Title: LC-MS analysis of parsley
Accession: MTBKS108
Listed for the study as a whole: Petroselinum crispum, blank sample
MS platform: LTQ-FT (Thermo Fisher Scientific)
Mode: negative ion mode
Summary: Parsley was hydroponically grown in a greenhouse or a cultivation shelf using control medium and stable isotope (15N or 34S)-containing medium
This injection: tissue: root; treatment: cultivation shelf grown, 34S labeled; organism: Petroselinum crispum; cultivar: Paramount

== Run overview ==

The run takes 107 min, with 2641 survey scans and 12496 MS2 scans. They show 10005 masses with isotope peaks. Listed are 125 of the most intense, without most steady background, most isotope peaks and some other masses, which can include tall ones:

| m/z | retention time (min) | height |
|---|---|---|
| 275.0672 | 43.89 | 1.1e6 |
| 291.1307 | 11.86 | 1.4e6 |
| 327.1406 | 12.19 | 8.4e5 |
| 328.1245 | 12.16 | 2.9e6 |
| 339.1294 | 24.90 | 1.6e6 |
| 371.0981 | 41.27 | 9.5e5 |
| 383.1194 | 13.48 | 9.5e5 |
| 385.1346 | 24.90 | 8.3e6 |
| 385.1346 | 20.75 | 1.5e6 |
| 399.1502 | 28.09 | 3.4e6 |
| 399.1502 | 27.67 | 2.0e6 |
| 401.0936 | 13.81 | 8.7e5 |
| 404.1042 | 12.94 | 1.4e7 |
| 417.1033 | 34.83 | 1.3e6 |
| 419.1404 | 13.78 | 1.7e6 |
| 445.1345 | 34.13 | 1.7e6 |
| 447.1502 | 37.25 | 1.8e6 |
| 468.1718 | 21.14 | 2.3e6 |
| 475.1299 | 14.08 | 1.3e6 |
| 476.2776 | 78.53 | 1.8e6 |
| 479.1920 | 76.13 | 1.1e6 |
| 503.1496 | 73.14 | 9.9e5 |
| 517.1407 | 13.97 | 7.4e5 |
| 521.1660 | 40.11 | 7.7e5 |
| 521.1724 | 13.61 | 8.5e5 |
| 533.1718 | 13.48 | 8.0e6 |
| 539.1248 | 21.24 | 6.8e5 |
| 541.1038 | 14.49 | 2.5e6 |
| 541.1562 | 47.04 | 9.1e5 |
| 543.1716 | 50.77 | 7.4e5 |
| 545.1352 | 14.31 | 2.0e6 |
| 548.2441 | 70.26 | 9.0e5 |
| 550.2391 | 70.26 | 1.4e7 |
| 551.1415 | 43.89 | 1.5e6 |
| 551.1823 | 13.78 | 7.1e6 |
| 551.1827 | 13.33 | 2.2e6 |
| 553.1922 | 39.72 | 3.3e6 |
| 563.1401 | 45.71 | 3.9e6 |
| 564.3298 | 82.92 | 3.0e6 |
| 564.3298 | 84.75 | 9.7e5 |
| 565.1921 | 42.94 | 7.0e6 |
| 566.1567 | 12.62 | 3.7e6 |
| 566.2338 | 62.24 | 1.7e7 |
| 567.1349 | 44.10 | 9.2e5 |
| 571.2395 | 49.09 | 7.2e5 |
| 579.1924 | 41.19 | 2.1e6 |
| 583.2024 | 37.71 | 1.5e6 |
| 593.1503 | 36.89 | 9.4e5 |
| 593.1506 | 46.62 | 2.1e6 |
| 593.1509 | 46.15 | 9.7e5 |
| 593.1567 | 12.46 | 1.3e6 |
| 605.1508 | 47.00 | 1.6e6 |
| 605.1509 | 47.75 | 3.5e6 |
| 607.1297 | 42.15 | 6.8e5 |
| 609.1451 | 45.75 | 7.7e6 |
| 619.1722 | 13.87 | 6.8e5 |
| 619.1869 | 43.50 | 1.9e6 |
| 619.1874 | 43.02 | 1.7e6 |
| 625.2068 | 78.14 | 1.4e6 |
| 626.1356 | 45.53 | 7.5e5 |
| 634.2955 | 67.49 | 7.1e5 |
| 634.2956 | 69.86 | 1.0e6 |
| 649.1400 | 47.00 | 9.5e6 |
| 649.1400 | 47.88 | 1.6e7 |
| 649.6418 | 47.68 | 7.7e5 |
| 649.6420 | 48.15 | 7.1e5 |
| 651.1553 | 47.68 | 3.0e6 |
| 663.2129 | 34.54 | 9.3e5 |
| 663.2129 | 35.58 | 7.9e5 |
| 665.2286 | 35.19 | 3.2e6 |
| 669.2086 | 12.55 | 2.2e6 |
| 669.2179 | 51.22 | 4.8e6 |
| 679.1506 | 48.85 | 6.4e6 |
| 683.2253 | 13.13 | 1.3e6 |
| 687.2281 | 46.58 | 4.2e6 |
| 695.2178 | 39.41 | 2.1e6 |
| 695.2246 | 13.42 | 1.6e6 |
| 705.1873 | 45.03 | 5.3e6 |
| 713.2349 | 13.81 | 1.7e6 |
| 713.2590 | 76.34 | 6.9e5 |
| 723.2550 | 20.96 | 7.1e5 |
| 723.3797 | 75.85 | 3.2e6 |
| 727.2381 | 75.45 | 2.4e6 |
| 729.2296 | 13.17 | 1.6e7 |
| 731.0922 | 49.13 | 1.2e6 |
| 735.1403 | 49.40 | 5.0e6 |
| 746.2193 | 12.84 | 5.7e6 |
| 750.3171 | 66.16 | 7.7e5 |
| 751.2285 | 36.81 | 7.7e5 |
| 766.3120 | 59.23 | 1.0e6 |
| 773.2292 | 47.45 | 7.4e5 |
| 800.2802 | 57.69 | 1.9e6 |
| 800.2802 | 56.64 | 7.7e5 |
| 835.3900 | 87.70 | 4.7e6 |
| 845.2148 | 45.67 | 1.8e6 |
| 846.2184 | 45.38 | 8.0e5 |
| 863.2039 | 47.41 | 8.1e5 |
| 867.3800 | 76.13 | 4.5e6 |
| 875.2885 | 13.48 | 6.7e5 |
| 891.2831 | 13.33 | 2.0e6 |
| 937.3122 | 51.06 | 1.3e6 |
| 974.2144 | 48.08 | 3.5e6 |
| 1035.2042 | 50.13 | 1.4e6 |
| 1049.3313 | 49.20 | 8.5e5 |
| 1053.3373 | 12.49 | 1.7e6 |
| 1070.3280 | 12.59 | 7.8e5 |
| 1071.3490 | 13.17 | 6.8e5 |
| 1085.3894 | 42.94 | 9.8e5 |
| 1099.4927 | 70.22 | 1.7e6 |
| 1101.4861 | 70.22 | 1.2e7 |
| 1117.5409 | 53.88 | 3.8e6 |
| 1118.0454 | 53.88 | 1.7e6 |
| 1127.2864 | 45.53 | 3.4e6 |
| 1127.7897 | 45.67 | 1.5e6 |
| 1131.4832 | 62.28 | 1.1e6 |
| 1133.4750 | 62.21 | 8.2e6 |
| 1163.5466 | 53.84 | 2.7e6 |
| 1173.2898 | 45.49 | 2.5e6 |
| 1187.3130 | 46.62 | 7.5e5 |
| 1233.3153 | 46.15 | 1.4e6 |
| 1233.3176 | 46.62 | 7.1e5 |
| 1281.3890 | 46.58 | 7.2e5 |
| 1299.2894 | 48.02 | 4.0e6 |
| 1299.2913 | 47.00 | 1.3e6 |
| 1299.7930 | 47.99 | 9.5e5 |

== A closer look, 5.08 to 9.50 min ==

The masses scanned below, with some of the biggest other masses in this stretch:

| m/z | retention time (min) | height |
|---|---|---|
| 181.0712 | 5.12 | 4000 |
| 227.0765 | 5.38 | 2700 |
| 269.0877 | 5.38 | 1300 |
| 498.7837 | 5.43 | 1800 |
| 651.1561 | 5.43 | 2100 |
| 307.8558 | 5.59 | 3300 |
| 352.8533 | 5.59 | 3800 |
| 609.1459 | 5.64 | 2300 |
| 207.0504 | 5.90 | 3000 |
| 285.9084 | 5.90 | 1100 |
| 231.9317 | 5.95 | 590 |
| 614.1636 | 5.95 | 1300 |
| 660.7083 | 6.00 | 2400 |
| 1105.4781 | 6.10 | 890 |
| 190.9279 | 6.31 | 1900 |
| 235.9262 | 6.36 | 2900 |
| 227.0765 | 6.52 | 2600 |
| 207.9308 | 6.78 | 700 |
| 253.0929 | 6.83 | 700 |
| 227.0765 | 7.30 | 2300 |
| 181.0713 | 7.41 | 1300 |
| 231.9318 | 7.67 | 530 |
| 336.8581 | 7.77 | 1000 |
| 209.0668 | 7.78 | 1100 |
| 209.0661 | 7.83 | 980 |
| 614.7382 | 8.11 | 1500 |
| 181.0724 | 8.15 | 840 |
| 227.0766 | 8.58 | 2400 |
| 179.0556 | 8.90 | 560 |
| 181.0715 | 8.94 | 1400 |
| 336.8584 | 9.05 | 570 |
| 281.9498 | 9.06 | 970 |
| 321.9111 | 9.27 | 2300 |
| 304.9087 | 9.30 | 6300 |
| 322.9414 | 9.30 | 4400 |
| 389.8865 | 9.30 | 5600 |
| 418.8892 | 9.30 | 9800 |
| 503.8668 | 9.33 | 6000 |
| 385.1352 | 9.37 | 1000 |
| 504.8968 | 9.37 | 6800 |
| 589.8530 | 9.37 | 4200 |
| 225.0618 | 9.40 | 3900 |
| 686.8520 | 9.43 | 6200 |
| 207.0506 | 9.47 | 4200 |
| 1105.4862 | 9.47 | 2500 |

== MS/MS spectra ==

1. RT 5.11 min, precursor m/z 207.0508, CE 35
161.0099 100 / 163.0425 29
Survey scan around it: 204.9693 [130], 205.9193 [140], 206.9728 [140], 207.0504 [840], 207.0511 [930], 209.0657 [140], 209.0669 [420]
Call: Composition C7H11O7-; not identified further.

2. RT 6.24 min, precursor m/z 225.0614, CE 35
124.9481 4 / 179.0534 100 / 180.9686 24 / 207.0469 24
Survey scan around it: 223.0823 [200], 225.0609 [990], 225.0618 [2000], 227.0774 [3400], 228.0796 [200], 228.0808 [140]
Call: Tentative composition C7H13O8-.

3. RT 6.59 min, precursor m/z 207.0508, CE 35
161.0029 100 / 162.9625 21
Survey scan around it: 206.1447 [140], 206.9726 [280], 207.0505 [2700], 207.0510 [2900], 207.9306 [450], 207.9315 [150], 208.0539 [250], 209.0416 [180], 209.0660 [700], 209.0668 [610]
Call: Composition C7H11O7-; not identified further. This scan alone may not settle the call. Much of the strong signal is not assigned to this ion. The spectrum may be mixed.

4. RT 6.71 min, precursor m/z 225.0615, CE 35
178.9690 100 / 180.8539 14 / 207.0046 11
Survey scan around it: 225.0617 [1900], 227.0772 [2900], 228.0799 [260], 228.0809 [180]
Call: Tentative composition C7H13O8-. This scan alone may not settle the call. Much of the strong signal is not assigned to this ion.

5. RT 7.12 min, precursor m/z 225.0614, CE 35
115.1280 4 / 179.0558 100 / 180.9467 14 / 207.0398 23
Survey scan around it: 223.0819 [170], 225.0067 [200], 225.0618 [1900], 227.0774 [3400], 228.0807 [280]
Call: Composition C7H13O8-; not identified further.

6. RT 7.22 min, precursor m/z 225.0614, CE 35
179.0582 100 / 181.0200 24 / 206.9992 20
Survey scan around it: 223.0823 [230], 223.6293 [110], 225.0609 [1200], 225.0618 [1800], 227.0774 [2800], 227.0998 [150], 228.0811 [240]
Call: Tentative composition C7H13O8-.

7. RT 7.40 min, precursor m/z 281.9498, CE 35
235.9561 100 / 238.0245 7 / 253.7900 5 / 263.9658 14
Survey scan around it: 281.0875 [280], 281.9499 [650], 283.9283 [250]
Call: Likely inorganic or metal-containing ion.

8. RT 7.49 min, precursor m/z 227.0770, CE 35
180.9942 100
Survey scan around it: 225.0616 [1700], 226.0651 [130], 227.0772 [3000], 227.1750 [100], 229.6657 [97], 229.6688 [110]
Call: Tentative composition C7H15O8-. Another ion of the same compound would help confirm this. Much of the strong signal is not assigned to this ion.

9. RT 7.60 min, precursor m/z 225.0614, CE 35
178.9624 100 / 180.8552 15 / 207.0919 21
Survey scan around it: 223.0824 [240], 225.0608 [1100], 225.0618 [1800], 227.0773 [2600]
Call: Tentative composition C7H13O8-. This scan alone may not settle the call. Much of the strong signal is not assigned to this ion.

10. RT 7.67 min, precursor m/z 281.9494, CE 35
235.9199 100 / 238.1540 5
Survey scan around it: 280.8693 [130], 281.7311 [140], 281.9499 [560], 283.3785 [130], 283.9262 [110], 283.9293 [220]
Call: Likely inorganic or metal-containing ion.

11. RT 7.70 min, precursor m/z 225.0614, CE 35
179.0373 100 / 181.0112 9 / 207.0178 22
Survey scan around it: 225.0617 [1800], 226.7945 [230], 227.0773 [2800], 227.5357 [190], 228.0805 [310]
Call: Tentative composition C7H13O8-. This scan alone may not settle the call. Much of the strong signal is not assigned to this ion.

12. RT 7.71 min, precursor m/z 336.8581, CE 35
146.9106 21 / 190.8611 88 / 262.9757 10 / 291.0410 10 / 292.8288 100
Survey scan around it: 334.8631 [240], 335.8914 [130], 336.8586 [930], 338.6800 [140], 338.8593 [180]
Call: Likely inorganic or metal-containing ion.

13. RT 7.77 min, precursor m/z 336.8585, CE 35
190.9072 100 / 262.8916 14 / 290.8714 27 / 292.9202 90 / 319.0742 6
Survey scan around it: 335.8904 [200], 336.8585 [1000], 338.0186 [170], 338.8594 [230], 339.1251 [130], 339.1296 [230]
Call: Likely inorganic or metal-containing ion.

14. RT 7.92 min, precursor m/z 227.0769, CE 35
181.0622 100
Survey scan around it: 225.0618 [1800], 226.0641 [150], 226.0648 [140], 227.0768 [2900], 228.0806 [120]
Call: Composition C7H15O8-; not identified further. This scan alone may not settle the call. Much of the strong signal is not assigned to this ion.

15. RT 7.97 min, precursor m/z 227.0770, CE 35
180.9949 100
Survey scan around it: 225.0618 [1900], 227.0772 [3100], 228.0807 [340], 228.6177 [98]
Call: Composition C7H15O8-; not identified further. This scan alone may not settle the call. Much of the strong signal is not assigned to this ion.

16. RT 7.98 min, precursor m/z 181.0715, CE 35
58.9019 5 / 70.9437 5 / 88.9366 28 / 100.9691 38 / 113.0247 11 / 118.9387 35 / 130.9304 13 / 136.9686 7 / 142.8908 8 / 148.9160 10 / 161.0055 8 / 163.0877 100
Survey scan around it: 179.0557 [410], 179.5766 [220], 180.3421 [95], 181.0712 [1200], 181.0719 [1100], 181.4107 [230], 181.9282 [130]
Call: Tentative composition C6H13O6-. Much of the strong signal is not assigned to this ion. The spectrum may be mixed.

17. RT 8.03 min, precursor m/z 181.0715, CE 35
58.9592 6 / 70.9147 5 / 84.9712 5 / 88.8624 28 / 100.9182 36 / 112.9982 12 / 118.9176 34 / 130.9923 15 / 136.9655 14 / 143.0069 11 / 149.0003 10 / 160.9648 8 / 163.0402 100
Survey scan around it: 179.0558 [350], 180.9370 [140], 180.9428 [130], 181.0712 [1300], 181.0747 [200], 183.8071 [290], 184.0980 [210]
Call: Tentative composition C6H13O6-. This scan alone may not settle the call. Much of the strong signal is not assigned to this ion.

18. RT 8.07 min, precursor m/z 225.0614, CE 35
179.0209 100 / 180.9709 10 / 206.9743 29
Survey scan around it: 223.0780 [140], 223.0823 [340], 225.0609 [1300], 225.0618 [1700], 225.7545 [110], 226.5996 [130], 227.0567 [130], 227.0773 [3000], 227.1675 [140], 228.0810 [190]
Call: Losses from the precursor: C2H6O to 179.0209. Tentative composition C7H13O8-. This scan alone may not settle the call.

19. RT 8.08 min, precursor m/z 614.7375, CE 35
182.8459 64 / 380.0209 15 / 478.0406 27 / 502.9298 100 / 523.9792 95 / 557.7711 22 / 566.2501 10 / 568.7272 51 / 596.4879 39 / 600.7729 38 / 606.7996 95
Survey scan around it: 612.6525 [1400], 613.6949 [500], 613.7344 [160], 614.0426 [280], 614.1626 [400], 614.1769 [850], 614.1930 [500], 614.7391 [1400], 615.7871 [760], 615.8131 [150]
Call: Likely inorganic or metal-containing ion. The spectrum may be mixed.

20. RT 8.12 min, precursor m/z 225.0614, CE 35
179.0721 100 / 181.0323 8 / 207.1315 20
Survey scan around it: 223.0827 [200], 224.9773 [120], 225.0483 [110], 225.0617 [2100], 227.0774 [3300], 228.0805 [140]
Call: Tentative composition C7H13O8-. This scan alone may not settle the call. Much of the strong signal is not assigned to this ion.

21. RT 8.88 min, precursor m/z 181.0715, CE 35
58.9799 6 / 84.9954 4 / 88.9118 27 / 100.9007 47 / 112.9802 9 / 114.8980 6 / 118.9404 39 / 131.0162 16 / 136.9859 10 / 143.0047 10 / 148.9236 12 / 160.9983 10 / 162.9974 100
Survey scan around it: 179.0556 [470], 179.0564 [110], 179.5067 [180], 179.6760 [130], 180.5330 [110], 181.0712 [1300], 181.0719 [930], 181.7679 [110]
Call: Tentative composition C6H13O6-. Much of the strong signal is not assigned to this ion.

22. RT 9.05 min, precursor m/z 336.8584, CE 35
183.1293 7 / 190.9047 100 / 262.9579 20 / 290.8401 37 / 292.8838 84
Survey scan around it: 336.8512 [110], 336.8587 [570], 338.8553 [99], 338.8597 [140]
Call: Likely inorganic or metal-containing ion.

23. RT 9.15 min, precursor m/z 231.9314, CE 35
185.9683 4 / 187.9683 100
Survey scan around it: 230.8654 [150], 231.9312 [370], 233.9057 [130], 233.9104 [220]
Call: Likely inorganic or metal-containing ion.

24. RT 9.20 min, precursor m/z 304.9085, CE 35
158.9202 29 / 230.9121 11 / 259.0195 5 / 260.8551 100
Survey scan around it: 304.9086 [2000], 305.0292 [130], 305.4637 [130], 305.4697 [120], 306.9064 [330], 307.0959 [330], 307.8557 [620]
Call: Likely inorganic or metal-containing ion.

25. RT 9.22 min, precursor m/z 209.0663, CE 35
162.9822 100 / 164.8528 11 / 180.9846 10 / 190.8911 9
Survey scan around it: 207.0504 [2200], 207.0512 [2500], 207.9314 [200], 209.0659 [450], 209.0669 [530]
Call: Tentative composition C7H13O7-. This scan alone may not settle the call. Much of the strong signal is not assigned to this ion.

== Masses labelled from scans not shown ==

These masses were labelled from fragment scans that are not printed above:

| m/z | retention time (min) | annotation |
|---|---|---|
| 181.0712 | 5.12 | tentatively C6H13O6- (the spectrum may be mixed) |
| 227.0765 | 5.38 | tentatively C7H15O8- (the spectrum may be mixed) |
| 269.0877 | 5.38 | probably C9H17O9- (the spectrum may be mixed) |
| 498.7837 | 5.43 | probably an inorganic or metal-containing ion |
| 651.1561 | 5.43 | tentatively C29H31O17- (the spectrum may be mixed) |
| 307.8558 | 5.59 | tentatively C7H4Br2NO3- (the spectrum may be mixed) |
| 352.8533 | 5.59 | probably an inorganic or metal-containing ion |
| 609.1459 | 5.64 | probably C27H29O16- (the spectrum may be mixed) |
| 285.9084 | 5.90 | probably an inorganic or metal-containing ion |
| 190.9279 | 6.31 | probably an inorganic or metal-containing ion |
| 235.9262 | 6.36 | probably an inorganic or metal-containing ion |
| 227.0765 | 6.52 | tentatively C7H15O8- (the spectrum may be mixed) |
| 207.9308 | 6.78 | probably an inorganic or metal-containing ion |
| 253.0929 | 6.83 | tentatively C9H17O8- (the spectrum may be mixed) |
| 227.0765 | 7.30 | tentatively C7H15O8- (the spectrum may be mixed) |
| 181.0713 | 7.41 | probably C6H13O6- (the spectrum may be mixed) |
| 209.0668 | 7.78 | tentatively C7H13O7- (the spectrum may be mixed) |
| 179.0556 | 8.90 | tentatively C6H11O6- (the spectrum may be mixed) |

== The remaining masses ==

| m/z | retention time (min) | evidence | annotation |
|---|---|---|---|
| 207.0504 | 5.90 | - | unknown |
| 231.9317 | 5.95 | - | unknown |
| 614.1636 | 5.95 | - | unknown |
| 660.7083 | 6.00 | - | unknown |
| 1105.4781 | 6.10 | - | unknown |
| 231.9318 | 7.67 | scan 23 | probably an inorganic or metal-containing ion |
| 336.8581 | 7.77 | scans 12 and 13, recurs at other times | probably an inorganic or metal-containing ion (perhaps background, or a peak's tail) |
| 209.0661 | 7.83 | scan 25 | tentatively C7H13O7- (the spectrum may be mixed) |
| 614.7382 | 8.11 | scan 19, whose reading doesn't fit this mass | unknown |
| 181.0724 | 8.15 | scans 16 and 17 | tentatively C6H13O6- (the spectrum may be mixed) |
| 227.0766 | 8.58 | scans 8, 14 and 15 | tentatively C7H15O8- (the spectrum may be mixed) |
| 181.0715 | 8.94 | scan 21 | tentatively C6H13O6- (the spectrum may be mixed) |
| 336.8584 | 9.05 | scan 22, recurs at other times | probably an inorganic or metal-containing ion (perhaps background, or a peak's tail) |
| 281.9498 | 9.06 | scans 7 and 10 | probably an inorganic or metal-containing ion |
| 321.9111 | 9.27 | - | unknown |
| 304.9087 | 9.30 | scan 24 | probably an inorganic or metal-containing ion |
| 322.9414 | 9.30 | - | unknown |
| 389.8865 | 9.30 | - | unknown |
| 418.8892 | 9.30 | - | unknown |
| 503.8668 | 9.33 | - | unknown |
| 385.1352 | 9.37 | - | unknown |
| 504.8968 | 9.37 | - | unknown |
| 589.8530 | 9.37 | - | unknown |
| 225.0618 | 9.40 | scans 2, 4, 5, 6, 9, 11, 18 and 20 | tentatively C7H13O8- |
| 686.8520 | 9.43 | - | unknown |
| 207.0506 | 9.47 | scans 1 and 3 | C7H11O7- |
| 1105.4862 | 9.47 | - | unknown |